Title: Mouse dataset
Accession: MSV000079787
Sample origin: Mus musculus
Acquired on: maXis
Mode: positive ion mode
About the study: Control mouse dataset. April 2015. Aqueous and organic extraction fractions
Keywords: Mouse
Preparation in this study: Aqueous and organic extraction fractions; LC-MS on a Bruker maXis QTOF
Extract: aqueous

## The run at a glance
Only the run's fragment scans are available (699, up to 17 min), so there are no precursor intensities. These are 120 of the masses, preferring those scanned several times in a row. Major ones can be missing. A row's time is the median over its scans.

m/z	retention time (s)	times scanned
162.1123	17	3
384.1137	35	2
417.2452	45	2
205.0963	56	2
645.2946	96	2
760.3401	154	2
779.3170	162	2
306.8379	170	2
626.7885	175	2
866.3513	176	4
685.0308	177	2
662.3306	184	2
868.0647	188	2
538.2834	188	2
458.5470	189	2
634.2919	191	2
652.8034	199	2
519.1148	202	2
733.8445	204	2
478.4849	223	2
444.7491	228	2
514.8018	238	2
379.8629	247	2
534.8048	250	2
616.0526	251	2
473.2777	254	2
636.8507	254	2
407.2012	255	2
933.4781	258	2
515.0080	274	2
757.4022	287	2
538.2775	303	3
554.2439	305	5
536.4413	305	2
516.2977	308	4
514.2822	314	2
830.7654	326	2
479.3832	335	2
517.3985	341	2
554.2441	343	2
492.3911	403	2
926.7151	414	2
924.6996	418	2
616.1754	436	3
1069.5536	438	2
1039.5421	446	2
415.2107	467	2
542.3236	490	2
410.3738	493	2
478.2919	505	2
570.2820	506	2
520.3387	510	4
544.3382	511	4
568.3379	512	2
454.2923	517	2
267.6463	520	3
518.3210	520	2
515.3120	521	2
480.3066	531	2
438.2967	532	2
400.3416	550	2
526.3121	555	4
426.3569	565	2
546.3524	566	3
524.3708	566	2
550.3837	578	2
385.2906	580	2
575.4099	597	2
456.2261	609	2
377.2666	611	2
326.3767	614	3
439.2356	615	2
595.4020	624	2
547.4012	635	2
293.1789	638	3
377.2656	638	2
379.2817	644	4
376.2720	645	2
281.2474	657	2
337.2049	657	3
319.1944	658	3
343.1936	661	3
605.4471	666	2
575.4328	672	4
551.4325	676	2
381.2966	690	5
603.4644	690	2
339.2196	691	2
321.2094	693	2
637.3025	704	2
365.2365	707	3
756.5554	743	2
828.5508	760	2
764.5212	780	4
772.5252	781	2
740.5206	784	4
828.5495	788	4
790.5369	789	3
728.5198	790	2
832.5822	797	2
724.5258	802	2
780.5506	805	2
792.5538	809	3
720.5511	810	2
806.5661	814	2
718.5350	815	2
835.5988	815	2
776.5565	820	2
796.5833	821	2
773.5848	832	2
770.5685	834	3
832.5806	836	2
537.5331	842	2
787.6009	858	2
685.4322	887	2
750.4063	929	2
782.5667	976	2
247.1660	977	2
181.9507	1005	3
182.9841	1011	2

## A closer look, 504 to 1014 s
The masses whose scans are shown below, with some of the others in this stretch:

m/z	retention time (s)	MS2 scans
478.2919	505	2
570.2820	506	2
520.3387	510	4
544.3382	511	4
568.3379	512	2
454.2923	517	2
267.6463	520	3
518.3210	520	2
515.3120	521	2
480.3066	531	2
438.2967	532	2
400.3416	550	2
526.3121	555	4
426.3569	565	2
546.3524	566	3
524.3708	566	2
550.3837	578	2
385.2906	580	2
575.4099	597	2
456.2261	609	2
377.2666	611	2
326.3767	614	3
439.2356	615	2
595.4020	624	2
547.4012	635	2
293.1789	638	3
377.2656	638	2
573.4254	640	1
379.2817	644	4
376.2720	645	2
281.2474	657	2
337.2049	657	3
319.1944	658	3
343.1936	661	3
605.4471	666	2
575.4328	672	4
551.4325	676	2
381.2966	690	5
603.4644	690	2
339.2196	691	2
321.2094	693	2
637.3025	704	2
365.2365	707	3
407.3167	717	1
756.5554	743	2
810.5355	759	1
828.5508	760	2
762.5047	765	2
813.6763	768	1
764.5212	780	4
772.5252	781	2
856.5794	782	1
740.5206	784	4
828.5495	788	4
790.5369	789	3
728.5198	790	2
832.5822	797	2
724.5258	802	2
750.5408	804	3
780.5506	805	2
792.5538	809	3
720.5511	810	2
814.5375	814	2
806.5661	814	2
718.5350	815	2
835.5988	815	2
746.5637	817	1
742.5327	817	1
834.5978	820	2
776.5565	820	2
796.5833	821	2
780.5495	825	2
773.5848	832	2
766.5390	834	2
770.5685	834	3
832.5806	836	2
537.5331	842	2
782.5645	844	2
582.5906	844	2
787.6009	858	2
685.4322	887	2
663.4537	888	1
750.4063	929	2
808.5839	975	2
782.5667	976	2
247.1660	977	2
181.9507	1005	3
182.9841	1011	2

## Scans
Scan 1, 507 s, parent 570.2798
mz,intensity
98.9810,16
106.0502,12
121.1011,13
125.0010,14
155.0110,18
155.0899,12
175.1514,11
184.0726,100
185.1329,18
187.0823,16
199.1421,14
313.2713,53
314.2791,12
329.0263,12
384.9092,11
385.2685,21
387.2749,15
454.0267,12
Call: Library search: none. No confident formula. Low-mass fragments fit 121.1011 C9H13+.

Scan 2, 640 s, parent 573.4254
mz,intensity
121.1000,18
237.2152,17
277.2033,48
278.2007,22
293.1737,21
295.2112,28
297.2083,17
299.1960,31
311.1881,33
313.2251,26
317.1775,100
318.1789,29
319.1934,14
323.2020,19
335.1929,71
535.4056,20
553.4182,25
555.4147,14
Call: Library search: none. No confident formula. Neutral losses: H2O to 555.4147, HF to 553.4182.

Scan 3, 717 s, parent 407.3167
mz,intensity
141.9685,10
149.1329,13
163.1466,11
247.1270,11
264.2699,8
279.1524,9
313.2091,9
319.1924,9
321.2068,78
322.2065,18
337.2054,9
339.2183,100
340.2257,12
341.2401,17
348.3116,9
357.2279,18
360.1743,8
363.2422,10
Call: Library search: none. No confident formula. Low-mass fragments fit 149.1329 C11H17+.

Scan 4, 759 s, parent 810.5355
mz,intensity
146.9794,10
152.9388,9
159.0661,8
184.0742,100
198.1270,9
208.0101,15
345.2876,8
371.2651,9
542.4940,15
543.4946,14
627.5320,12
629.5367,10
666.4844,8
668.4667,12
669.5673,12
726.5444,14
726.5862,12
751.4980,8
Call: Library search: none. No confident formula.

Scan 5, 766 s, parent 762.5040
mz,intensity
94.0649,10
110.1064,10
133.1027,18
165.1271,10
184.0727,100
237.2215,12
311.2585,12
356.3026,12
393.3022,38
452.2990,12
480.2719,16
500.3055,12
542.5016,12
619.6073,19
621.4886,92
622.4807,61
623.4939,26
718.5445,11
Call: Best ion formula, uncertain: C43H73NO8P+. Likely class: Glycerophospholipids.

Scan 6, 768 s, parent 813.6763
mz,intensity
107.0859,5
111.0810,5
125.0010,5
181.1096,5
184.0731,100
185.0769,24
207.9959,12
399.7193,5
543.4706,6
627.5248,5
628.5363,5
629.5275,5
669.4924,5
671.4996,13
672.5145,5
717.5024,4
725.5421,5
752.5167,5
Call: Tentatively the lipid SM 42:2;O2 (C47H93N2O6P, [M+H]+). Another ion of the same compound would help confirm this.

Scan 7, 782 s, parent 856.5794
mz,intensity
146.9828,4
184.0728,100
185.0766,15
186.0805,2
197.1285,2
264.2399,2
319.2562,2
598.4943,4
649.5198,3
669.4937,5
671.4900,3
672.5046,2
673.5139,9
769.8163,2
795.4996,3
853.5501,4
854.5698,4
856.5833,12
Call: Likely formula C50H82NO8P ([M+H]+, ion C50H83NO8P+).

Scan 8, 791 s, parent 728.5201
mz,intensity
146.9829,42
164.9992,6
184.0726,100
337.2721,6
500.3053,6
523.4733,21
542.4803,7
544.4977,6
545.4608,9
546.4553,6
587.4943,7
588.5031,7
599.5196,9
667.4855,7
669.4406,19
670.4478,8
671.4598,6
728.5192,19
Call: Best ion formula, uncertain: C40H75NO8P+.

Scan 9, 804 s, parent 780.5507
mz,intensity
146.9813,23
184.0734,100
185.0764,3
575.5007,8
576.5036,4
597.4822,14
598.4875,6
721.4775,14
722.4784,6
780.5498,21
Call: Best ion formula, uncertain: C42H80NNaO8P+.

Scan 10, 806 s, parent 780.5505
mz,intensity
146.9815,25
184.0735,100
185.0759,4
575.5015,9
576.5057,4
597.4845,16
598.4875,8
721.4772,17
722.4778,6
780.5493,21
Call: Best ion formula, uncertain: C42H80NNaO8P+.

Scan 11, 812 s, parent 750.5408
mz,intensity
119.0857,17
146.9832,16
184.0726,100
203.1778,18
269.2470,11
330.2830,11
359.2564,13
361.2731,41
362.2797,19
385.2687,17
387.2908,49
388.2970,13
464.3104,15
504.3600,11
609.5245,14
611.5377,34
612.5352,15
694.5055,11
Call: Best ion formula, uncertain: C43H77NO7P+. A better scan would help confirm this.

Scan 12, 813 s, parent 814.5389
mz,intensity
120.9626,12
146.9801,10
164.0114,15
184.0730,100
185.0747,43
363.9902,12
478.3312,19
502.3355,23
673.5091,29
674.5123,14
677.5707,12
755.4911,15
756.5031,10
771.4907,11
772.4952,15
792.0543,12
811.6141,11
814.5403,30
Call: Ion formula C45H78NNaO8P+; adduct and structure open. Likely class: Glycerophospholipids. A better scan would help confirm this.

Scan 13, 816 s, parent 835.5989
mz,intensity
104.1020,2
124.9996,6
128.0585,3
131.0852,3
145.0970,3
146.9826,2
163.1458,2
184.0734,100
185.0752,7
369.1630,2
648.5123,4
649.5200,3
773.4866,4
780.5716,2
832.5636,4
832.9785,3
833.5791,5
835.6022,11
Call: Likely the lipid PC 40:6 (C48H84NO8P, [M+H]+). The selected precursor is its M+1 isotope peak.

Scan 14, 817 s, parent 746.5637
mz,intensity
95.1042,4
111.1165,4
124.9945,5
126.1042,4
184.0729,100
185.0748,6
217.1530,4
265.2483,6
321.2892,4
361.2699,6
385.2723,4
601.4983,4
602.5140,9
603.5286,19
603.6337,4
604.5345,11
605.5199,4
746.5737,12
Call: Likely formula C41H80NO8P ([M+H]+, ion C41H81NO8P+).

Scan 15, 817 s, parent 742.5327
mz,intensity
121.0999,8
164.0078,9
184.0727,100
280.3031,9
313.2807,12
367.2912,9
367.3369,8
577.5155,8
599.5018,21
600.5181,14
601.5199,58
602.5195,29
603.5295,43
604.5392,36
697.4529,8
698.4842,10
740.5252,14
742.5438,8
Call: Best ion formula, uncertain: C39H78NNaO8P+. Likely class: Glycerophospholipids. Another ion of the same compound would help confirm this.

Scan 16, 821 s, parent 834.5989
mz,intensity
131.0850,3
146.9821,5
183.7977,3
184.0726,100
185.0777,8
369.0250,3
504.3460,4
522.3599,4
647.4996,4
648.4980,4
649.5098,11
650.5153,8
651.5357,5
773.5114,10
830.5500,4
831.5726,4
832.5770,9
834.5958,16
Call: Likely formula C48H84NO8P ([M+H]+, ion C48H85NO8P+).

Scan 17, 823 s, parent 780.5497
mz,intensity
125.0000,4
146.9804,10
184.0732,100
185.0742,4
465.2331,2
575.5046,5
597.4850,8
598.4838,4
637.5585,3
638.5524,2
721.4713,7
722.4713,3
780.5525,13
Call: Best ion formula, uncertain: C42H80NNaO8P+.

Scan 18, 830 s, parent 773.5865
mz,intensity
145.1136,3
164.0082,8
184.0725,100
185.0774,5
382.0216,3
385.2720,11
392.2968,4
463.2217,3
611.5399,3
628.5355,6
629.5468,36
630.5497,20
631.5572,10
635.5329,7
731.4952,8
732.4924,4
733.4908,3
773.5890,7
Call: Best ion formula, uncertain: C43H83NO8P+.

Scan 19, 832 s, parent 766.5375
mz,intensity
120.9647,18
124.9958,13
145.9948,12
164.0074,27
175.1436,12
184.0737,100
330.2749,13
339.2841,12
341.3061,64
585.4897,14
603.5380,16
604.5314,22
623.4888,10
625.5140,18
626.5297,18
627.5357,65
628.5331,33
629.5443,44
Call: Best ion formula, uncertain: C43H77NO8P+.

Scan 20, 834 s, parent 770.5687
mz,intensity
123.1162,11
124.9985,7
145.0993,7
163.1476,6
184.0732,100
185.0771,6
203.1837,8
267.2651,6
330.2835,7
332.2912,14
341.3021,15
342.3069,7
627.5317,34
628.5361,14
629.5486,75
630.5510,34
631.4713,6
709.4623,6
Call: Ion formula C43H81NO8P+; adduct and structure open. A better scan would help confirm this.

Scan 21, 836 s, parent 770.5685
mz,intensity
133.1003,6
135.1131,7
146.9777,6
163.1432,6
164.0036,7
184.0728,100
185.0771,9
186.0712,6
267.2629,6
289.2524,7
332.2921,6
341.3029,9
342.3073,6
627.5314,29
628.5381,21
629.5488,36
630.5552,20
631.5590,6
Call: Ion formula C43H81NO8P+; adduct and structure open. A better scan would help confirm this.

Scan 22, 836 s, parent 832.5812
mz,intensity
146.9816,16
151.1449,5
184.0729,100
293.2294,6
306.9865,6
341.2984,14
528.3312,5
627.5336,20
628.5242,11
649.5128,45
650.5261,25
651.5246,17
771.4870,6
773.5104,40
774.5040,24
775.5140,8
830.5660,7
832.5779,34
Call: Best ion formula, uncertain: C46H84NNaO8P+.

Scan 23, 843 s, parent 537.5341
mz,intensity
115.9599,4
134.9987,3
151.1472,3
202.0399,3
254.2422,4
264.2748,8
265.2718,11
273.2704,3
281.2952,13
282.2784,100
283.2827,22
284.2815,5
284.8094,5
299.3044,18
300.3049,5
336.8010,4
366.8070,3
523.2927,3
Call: Best ion formula, uncertain: C34H69N2O2+. A better scan would help confirm this.
Structure candidates for C34H68N2O2 [M+H]+, most likely first: N-[2-(hexadecanoylamino)ethyl]hexadecanamide, CCCCCCCCCCCCCCCC(=O)NCCNC(=O)CCCCCCCCCCCCCCC (11%); something else (89%)

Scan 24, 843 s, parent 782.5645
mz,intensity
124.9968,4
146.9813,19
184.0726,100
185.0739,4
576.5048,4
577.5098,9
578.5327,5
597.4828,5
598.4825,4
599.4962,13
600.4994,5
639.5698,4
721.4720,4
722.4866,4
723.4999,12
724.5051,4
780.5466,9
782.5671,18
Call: Best ion formula, uncertain: C42H82NNaO8P+.

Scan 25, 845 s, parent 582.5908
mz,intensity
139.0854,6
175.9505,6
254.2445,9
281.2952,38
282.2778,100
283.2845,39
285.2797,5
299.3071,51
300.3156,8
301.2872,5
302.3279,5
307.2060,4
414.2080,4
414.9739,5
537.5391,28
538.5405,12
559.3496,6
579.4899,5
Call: Best ion formula, uncertain: C36H76N3O2+.
Structure candidates for C36H72N2O2 [M+NH4]+, most likely first: N-[2-(hexadecanoylamino)ethyl]octadecanamide, CCCCCCCCCCCCCCCCCC(=O)NCCNC(=O)CCCCCCCCCCCCCCC (48%); something else (52%)

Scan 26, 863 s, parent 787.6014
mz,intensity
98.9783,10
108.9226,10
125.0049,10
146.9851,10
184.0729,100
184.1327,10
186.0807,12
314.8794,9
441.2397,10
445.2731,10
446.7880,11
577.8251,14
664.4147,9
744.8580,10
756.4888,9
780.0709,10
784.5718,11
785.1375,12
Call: Best ion formula, uncertain: C44H85NO8P+. The selected precursor is its M+1 isotope peak.

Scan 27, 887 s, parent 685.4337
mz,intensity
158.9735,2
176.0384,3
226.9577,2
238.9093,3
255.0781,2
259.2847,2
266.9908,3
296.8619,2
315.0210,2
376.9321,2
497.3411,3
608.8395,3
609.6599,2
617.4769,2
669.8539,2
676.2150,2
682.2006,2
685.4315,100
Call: Ion formula C42H63NaO4P+; adduct and structure open. Another ion of the same compound would help confirm this.

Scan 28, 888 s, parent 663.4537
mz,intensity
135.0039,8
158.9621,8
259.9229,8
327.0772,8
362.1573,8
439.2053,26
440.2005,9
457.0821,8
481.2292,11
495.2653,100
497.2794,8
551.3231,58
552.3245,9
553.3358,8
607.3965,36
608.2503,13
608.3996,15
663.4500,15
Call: [M+H]+ of C42H63O4P; best candidate, uncertain: Tris(2,4-di-tert-butylphenyl)phosphate, CC(C)(C)c1ccc(OP(=O)(Oc2ccc(C(C)(C)C)cc2C(C)(C)C)Oc2ccc(C(C)(C)C)cc2C(C)(C)C)c(C(C)(C)C)c1. Likely class: Organic phosphoric acids and derivatives.
Structure candidates for C42H63O4P [M+H]+, most likely first: Tris(2,4-di-tert-butylphenyl)phosphate, CC(C)(C)c1ccc(OP(=O)(Oc2ccc(C(C)(C)C)cc2C(C)(C)C)Oc2ccc(C(C)(C)C)cc2C(C)(C)C)c(C(C)(C)C)c1 (67%); tris(2,6-ditert-butylphenyl) phosphate, CC(C)(C)c1cccc(C(C)(C)C)c1OP(=O)(Oc1c(C(C)(C)C)cccc1C(C)(C)C)Oc1c(C(C)(C)C)cccc1C(C)(C)C (3%); something else (30%)

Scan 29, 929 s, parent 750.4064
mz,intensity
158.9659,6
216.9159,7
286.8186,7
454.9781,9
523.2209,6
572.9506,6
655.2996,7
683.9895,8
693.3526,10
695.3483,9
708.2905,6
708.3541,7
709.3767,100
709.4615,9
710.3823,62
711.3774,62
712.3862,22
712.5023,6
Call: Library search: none. Tentative formulas, best first: C39H60NO13+, score 0.10.

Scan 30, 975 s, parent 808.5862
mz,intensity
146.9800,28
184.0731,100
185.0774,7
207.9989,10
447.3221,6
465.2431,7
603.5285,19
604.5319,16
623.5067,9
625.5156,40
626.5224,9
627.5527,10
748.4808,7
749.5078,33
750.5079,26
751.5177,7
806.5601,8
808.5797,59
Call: Best ion formula, uncertain: C44H84NNaO8P+. Likely class: Glycerophospholipids. A better scan would help confirm this.

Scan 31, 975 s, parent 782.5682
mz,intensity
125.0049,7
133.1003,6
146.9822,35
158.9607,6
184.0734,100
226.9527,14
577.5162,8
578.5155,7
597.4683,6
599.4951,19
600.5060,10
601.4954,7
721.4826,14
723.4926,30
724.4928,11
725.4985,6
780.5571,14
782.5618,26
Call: Likely the lipid PC 36:4 (C44H80NO8P, [M+H]+).

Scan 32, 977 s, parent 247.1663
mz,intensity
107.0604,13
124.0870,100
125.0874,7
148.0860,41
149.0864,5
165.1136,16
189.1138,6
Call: Best ion formula, uncertain: C12H19N6+.

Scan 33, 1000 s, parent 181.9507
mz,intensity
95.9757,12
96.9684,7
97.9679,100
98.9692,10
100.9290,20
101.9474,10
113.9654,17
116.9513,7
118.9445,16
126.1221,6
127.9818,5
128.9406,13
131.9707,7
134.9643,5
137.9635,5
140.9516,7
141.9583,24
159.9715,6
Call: Reads as inorganic or metal-containing ion.

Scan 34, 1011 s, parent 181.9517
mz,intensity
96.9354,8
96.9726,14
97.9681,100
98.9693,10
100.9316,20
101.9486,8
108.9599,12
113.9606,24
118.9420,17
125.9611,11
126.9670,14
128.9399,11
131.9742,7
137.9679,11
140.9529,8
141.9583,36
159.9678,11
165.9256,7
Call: Reads as inorganic or metal-containing ion.

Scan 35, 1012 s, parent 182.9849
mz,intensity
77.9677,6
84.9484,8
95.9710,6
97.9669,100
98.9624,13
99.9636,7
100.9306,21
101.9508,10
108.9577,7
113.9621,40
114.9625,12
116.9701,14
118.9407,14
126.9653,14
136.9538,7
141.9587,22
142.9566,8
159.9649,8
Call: Reads as inorganic or metal-containing ion.

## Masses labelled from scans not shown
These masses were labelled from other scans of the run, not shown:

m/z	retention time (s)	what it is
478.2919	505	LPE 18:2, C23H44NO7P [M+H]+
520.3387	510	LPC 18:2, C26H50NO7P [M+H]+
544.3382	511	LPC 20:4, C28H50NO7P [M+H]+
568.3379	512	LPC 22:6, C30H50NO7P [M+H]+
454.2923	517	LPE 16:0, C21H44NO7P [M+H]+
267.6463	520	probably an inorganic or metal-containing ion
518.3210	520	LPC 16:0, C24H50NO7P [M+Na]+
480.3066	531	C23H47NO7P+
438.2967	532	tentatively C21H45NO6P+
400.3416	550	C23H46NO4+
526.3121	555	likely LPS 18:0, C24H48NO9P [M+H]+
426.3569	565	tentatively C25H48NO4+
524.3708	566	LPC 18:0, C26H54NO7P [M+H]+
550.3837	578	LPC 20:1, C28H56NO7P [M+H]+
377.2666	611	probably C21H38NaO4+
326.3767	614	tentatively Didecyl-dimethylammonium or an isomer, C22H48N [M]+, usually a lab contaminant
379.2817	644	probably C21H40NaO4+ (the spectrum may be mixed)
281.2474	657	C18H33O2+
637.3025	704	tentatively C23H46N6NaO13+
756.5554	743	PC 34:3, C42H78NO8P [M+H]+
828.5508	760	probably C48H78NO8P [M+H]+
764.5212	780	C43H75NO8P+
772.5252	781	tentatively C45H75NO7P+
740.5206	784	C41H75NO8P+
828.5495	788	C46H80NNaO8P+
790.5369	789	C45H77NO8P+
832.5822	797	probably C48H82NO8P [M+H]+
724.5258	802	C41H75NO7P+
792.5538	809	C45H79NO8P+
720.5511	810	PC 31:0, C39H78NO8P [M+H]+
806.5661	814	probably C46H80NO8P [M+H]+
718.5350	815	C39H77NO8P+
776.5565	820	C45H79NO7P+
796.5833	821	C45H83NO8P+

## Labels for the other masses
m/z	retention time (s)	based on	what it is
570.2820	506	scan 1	not assigned
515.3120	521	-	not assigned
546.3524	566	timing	probably [M+Na]+ of the molecule that gives 524.3708 (LPC 18:0)
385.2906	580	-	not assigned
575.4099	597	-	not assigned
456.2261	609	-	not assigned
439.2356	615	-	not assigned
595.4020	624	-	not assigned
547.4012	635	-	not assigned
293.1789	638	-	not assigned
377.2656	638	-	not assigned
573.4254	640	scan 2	not assigned
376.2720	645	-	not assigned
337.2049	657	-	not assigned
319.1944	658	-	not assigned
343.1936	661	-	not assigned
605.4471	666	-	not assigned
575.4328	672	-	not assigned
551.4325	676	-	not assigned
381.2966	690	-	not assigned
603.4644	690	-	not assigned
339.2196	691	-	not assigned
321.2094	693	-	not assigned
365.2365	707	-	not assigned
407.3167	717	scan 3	not assigned
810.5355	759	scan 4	not assigned
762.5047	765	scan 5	tentatively C43H73NO8P+
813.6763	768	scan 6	tentatively SM 42:2;O2, C47H93N2O6P [M+H]+
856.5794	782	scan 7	probably C50H82NO8P [M+H]+
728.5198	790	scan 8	tentatively C40H75NO8P+
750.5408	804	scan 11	tentatively C43H77NO7P+
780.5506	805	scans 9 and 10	tentatively C42H80NNaO8P+
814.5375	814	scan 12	probably C45H78NNaO8P+
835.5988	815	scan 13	perhaps an isotope peak of C48H85NO8P+
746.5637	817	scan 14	probably C41H80NO8P [M+H]+
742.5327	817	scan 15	tentatively C39H78NNaO8P+
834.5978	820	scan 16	probably C48H84NO8P [M+H]+
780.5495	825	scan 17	tentatively C42H80NNaO8P+
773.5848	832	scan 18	perhaps an isotope peak of C43H83NO8P+
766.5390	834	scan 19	tentatively C43H77NO8P+
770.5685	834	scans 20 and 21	probably C43H81NO8P+
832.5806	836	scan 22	tentatively C46H84NNaO8P+
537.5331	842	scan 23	tentatively C34H69N2O2+
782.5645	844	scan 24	tentatively C42H82NNaO8P+
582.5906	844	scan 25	tentatively C36H76N3O2+
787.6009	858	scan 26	perhaps an isotope peak of C44H85NO8P+
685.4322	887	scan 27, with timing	probably [M+Na]+ of the molecule that gives 663.4537 (tentatively Tris(2,4-di-tert-butylphenyl)phosphate), usually a lab contaminant
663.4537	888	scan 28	tentatively Tris(2,4-di-tert-butylphenyl)phosphate, C42H63O4P [M+H]+, usually a lab contaminant
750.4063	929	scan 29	not assigned
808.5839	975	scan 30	tentatively C44H84NNaO8P+
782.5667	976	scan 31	likely PC 36:4, C44H80NO8P [M+H]+
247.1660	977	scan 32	tentatively C12H19N6+
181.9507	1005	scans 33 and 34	probably an inorganic or metal-containing ion
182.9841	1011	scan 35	probably an inorganic or metal-containing ion

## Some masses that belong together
- At 566 s, 2 masses probably come from one molecule, LPC 18:0 (C26H54NO7P): 524.3708 [M+H]+ and 546.3524 [M+Na]+.
- At 888 s, 2 masses probably come from one molecule, tentatively Tris(2,4-di-tert-butylphenyl)phosphate (C42H63O4P), usually a lab contaminant: 663.4537 [M+H]+ and 685.4322 [M+Na]+.